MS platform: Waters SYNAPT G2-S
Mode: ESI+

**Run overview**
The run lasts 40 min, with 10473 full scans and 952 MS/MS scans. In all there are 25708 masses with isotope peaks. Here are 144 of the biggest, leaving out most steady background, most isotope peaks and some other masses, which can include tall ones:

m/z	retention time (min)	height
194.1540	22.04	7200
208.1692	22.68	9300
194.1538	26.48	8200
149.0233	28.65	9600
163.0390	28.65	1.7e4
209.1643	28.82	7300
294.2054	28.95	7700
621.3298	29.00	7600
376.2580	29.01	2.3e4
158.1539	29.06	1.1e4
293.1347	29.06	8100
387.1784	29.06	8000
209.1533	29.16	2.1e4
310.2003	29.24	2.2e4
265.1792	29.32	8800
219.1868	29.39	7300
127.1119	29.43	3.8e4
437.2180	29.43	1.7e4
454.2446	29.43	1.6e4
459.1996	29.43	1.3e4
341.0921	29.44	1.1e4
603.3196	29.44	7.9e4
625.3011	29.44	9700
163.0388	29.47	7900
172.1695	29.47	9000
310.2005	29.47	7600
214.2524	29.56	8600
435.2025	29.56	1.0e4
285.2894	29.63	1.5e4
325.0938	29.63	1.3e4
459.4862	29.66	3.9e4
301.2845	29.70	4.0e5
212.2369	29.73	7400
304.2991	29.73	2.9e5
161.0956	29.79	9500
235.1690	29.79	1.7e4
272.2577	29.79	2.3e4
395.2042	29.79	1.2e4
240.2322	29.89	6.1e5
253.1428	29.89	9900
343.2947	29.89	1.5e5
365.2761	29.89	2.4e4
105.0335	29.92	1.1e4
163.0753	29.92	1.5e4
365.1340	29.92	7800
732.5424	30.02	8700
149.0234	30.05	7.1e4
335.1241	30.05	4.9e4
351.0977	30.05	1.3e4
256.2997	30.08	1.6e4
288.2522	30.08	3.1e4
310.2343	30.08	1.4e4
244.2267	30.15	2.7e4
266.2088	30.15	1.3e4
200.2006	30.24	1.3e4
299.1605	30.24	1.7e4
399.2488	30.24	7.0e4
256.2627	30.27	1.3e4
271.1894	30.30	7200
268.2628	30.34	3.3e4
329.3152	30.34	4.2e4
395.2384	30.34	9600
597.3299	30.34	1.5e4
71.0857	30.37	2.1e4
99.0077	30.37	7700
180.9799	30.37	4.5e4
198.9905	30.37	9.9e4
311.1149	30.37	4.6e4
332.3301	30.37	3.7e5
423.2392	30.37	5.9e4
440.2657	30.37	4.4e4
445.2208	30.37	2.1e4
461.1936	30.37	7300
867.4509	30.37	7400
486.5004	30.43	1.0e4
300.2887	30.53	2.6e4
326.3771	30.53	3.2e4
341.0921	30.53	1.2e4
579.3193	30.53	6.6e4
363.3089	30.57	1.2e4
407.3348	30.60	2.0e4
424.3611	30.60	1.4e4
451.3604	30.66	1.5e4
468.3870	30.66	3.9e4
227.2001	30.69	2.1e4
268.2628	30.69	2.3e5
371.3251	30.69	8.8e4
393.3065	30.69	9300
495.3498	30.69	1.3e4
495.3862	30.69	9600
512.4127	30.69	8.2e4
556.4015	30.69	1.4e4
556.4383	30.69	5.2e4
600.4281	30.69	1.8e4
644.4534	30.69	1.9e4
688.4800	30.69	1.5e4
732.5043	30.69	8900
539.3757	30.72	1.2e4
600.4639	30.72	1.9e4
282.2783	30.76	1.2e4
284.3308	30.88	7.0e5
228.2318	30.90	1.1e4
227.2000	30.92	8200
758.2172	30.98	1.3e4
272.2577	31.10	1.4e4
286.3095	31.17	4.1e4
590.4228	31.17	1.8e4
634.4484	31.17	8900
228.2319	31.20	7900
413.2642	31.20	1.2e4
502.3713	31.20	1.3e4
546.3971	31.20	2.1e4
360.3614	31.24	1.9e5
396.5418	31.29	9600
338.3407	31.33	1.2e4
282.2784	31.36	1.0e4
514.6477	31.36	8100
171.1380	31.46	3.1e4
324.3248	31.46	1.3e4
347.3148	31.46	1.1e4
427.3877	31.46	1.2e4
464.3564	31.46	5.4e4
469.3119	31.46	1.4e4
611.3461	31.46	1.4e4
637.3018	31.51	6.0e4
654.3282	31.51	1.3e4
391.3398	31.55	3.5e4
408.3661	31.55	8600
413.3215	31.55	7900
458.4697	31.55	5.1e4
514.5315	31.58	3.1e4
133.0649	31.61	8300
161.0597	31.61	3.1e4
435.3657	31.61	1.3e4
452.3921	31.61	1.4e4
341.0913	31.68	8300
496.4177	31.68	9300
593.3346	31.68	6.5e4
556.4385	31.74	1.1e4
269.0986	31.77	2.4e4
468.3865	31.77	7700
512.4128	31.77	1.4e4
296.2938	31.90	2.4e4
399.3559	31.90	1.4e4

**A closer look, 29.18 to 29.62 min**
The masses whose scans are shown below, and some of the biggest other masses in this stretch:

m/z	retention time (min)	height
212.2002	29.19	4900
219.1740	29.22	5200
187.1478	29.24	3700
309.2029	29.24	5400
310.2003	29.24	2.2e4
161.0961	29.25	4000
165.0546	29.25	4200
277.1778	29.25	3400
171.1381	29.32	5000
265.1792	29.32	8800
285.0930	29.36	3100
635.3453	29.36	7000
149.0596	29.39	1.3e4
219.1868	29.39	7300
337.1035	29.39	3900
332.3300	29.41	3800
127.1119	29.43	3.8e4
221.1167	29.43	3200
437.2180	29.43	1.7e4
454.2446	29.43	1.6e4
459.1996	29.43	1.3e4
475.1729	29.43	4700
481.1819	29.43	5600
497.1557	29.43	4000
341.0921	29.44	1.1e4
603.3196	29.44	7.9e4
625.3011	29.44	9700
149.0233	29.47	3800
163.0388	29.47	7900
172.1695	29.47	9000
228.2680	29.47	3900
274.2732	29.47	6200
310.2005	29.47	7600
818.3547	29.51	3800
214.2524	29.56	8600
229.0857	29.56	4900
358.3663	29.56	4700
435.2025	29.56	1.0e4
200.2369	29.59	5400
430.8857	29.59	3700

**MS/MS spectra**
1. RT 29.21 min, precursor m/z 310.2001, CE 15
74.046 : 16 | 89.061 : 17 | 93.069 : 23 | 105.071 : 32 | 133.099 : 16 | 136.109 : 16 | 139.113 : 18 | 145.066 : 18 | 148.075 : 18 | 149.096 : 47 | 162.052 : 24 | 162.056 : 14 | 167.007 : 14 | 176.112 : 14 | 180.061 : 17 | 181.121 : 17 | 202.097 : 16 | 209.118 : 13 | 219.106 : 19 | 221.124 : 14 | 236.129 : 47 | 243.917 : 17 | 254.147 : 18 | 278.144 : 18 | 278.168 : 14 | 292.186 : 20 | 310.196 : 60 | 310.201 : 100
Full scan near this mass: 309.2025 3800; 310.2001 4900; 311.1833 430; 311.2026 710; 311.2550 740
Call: Tentative composition C17H28NO4+. Confidence 0.60.
Annotated peaks:
- m/z 310.201 C17H28NO4+ (precursor)
- m/z 292.186 C17H26NO3+
- m/z 236.129 C13H18NO3+
- m/z 181.121 C11H17O2+
- m/z 162.056 C9H8NO2+
- m/z 149.096 C10H13O+
- m/z 148.075 C9H10NO+
- m/z 145.066 C10H9O+
- m/z 139.113 C9H15O+
- m/z 133.099 C10H13+
- m/z 105.071 C8H9+
- m/z 93.069 C7H9+

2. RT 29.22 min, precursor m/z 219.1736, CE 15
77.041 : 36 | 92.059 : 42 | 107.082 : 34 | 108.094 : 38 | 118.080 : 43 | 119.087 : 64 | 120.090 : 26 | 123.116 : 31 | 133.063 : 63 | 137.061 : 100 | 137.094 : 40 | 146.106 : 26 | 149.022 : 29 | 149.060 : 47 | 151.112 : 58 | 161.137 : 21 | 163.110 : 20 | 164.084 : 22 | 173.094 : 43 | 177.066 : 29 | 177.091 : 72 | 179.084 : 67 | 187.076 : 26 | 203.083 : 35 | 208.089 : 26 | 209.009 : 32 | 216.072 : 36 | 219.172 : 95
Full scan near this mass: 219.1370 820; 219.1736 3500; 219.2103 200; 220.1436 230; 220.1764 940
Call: Tentative composition C15H23O+. The call may need more than this one scan. Some main peaks are unassigned, so the spectrum may be mixed.

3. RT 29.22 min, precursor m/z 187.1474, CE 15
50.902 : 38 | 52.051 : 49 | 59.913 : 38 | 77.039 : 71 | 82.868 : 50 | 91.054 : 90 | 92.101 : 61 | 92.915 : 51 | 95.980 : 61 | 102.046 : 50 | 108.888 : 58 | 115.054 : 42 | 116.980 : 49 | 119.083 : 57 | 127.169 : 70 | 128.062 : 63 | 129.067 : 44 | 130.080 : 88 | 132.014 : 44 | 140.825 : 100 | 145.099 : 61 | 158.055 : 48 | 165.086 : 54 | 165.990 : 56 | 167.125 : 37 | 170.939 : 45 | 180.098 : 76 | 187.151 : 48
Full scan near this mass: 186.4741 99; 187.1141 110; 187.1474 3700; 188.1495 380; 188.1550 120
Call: Composition C14H19+; not identified further. This scan alone may not settle the call. Some main peaks are unassigned, so the spectrum may be mixed.

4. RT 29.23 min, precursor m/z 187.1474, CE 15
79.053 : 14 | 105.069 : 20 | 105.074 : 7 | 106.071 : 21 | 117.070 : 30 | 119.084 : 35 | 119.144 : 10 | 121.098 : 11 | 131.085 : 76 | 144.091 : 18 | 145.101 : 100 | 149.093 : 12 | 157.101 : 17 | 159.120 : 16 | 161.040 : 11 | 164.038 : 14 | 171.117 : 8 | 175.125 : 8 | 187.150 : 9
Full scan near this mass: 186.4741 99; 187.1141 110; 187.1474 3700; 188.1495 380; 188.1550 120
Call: Composition C14H19+; not identified further. Confidence 1.00.
Annotated peaks:
- m/z 171.117 C13H15+
- m/z 157.101 C12H13+
- m/z 145.101 C11H13+
- m/z 131.085 C10H11+
- m/z 119.084 C9H11+
- m/z 117.070 C9H9+
- m/z 105.069 C8H9+
- m/z 79.053 C6H7+

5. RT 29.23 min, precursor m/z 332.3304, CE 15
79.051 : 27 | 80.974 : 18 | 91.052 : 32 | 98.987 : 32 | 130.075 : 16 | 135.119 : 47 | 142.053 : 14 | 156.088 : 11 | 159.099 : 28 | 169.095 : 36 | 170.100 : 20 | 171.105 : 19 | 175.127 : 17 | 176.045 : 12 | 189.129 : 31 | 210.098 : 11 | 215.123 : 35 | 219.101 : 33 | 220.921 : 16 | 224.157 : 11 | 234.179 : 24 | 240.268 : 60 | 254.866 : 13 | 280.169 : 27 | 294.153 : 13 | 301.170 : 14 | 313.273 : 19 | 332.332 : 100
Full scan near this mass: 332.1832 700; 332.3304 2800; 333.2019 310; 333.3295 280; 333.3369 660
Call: Likely Benzyl-dimethyl-tetradecylammonium, CCCCCCCCCCCCCC[N+](C)(C)Cc1ccccc1 or a close isomer (C23H42N, [M]+). Some main peaks are unassigned, so the spectrum may be mixed.

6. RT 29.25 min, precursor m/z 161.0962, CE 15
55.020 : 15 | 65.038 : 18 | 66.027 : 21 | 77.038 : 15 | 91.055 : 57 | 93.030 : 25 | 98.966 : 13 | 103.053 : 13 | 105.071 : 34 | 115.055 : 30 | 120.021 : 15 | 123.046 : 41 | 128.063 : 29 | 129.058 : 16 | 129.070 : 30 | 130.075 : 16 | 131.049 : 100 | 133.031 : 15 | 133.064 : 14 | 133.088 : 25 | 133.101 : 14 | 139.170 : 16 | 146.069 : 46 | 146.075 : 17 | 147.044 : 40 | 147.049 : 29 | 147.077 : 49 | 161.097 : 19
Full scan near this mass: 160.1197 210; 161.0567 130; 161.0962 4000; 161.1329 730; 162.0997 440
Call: Tentative composition C11H13O+. Some main peaks are unassigned, so the spectrum may be mixed.

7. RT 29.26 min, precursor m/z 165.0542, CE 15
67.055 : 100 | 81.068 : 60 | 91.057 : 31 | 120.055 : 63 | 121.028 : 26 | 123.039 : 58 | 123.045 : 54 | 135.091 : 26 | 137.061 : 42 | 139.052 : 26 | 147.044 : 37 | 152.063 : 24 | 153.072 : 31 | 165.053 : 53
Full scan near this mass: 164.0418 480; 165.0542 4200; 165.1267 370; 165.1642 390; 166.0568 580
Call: Tentative composition C9H9O3+. Confidence 0.69.
Annotated peaks:
- m/z 165.053 C9H9O3+ (precursor)
- m/z 147.044 C9H7O2+
- m/z 137.061 C8H9O2+
- m/z 123.045 C7H7O2+
- m/z 121.028 C7H5O2+
- m/z 67.055 C5H7+

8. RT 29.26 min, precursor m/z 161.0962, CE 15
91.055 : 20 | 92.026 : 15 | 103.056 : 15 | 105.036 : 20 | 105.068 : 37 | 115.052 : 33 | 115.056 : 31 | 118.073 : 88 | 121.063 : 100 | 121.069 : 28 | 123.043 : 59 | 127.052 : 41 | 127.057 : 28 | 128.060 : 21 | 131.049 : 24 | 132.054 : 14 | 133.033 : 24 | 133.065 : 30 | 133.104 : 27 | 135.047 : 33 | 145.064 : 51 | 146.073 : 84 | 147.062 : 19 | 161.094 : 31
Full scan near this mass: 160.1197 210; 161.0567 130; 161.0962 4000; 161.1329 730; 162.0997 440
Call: Tentative composition C11H13O+. Confidence 0.79.
Annotated peaks:
- m/z 161.094 C11H13O+ (precursor)
- m/z 145.064 C10H9O+
- m/z 133.065 C9H9O+
- m/z 131.049 C9H7O+
- m/z 127.052 C10H7+
- m/z 121.063 C8H9O+
- m/z 115.052 C9H7+
- m/z 105.068 C8H9+
- m/z 103.056 C8H7+
- m/z 91.055 C7H7+
Possible structures for C11H12O [M+H]+ (probability):
- 0.04 6-Methoxy-1,2-dihydronaphthalene, COc1ccc2c(c1)C=CCC2
- 0.04 4-[(1E)-buta-1,3-dienyl]-2-methylphenol, C=CC=Cc1ccc(O)c(C)c1
- 0.04 1,3-diethenyl-2-methoxybenzene, C=Cc1cccc(C=C)c1OC
- 0.88 none of these

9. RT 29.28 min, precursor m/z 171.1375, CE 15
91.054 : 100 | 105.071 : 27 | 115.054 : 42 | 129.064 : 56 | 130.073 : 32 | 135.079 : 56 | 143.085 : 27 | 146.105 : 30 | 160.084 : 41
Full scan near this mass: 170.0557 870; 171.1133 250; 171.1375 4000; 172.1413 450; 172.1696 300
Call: Tentative composition C10H19O2+. Some main peaks are unassigned, so the spectrum may be mixed.

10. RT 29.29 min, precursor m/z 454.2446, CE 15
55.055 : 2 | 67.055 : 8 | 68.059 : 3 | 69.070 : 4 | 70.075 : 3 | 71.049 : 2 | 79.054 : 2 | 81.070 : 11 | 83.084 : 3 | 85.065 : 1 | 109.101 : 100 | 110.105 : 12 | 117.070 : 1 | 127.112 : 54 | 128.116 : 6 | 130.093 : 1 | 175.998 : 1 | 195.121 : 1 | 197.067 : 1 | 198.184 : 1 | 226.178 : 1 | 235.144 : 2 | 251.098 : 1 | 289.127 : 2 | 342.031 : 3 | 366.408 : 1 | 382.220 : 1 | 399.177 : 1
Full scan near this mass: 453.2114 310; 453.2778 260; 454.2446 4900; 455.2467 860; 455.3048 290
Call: By mass alone: 109.101 C8H13+, 67.055 C5H7+.

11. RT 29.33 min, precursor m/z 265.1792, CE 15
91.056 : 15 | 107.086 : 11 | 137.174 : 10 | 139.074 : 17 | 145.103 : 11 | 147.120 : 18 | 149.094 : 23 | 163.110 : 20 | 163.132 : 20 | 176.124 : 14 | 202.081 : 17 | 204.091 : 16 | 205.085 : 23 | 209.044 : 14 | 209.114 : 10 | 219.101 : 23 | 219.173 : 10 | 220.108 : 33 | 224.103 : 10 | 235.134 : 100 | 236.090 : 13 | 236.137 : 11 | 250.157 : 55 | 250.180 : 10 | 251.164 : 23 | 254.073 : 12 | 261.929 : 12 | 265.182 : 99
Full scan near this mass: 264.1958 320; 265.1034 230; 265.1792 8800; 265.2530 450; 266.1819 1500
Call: Tentative composition C16H25O3+. Confidence 0.85.
Annotated peaks:
- m/z 251.164 C15H23O3+
- m/z 235.134 C14H19O3+
- m/z 219.173 C15H23O+
- m/z 209.114 C12H17O3+
- m/z 163.132 C8H19O3+
- m/z 163.110 C11H15O+
- m/z 149.094 C10H13O+
- m/z 139.074 C8H11O2+
- m/z 107.086 C8H11+

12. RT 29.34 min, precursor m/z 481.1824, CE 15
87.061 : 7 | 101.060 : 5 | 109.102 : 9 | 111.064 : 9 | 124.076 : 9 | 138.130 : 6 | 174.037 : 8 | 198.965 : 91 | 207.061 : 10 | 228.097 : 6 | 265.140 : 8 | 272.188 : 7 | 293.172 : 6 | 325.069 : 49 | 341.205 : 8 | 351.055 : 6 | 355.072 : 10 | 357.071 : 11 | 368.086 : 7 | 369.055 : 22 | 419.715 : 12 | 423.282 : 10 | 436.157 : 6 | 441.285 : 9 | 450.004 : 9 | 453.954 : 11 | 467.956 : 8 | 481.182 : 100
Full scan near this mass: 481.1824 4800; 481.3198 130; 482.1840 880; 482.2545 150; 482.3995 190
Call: By mass alone: 111.064 C4H7N4+, 109.102 C8H13+.

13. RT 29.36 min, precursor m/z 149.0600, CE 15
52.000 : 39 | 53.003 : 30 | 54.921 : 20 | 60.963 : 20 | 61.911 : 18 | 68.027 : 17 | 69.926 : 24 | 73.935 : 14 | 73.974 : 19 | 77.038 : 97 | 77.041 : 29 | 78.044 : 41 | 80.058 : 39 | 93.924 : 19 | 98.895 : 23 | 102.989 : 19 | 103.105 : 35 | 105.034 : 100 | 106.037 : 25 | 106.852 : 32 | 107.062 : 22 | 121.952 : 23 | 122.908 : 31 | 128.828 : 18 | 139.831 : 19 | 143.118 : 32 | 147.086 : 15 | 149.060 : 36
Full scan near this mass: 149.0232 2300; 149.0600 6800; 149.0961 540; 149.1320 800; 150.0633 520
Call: Tentative composition C9H9O2+. Some main peaks are unassigned, so the spectrum may be mixed.

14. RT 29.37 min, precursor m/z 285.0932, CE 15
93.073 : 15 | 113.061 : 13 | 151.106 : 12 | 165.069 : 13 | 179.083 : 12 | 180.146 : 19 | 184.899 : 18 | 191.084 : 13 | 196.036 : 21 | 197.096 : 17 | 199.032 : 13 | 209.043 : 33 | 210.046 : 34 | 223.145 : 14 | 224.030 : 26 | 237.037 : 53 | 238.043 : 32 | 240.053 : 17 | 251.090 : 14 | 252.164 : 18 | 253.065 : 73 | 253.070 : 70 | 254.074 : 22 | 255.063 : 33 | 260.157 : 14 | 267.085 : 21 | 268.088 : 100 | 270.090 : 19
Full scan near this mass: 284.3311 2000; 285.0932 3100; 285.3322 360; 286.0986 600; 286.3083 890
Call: Neutral losses: CH4O to 253.065. Candidate ion formulas, none certain: C17H17O2S+ 0.56. Top candidate: [M+H]+ of C17H16O2S. Assuming C17H17O2S+: peaks explained: 267.085 C17H15OS+, 253.070 C16H13OS+, 253.065 C16H13OS+, 237.037 C15H9OS+, 209.043 C14H9S+, 191.084 C15H11+, 179.083 C14H11+, 165.069 C13H9+, 113.061 C6H9O2+. The spectrum may be mixed.

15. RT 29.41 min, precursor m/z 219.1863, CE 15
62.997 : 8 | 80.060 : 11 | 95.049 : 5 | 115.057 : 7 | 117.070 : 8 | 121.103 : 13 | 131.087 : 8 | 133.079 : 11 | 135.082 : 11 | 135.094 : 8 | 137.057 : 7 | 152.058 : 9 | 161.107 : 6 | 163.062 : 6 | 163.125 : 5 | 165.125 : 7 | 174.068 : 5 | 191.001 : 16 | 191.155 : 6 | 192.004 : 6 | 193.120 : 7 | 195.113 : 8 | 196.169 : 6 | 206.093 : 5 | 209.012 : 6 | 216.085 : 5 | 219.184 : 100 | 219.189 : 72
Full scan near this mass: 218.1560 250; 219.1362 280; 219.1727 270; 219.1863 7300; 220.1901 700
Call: Neutral losses: C2H4 to 191.155, C4H8 to 163.125.

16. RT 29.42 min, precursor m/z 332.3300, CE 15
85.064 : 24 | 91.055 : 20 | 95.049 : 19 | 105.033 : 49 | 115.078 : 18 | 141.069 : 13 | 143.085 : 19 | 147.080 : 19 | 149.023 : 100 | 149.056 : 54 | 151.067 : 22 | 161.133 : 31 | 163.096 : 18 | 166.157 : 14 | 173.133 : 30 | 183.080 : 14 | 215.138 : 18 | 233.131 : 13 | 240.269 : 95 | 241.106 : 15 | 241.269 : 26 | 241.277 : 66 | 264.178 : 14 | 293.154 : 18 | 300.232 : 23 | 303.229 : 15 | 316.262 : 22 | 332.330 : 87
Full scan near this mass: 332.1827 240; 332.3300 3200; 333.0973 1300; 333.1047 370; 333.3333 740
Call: Tentative composition C23H42N+. Some main peaks are unassigned, so the spectrum may be mixed.

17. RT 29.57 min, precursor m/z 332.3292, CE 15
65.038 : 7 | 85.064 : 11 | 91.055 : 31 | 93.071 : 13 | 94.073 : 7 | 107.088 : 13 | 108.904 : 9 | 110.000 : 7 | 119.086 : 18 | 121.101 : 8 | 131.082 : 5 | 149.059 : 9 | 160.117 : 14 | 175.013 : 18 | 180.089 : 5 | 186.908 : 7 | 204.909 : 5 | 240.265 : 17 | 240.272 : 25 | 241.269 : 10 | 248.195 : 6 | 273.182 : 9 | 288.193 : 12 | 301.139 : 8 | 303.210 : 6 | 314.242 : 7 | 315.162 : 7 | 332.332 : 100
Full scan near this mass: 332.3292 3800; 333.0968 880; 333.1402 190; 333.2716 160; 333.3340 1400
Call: [M]+ of C23H42N; a weak lead is Benzyl-dimethyl-tetradecylammonium, CCCCCCCCCCCCCC[N+](C)(C)Cc1ccccc1 or something close to it.

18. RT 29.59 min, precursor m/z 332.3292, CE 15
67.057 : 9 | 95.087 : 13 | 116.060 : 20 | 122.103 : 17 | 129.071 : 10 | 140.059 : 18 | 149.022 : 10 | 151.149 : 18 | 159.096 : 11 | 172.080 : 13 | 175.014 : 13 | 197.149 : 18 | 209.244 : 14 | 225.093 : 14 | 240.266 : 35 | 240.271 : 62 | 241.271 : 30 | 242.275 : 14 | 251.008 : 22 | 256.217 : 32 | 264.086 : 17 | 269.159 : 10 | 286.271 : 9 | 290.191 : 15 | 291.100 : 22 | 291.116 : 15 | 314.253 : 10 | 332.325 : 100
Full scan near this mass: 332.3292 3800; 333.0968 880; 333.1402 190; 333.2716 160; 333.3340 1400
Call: Tentative composition C23H42N+. This scan alone may not settle the call. Some main peaks are unassigned, so the spectrum may be mixed.

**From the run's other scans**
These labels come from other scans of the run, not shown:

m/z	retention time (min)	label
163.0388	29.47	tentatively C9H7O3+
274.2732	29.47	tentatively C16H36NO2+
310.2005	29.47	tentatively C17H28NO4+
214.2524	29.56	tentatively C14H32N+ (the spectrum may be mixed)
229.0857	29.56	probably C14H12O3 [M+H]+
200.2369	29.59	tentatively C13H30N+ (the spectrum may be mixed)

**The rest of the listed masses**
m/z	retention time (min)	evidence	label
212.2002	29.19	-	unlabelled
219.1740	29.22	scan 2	tentatively C15H23O+ (the spectrum may be mixed)
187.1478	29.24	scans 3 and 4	probably C14H19+ (the spectrum may be mixed)
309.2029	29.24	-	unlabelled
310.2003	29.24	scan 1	tentatively C17H28NO4+
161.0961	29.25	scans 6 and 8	tentatively C11H13O+ (the spectrum may be mixed)
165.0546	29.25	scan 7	tentatively C9H9O3+
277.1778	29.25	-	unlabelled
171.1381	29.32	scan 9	tentatively C10H19O2+ (the spectrum may be mixed)
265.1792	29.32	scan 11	tentatively C16H25O3+
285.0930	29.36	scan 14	unlabelled
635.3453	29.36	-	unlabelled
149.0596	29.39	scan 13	tentatively C9H9O2+ (the spectrum may be mixed)
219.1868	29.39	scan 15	unlabelled
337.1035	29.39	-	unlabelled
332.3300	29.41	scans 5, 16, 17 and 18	likely Benzyl-dimethyl-tetradecylammonium or an isomer, C23H42N [M]+ (the spectrum may be mixed), usually a lab contaminant
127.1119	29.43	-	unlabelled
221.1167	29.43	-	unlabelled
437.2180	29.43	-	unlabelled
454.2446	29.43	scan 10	unlabelled
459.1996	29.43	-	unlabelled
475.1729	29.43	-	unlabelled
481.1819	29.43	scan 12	unlabelled
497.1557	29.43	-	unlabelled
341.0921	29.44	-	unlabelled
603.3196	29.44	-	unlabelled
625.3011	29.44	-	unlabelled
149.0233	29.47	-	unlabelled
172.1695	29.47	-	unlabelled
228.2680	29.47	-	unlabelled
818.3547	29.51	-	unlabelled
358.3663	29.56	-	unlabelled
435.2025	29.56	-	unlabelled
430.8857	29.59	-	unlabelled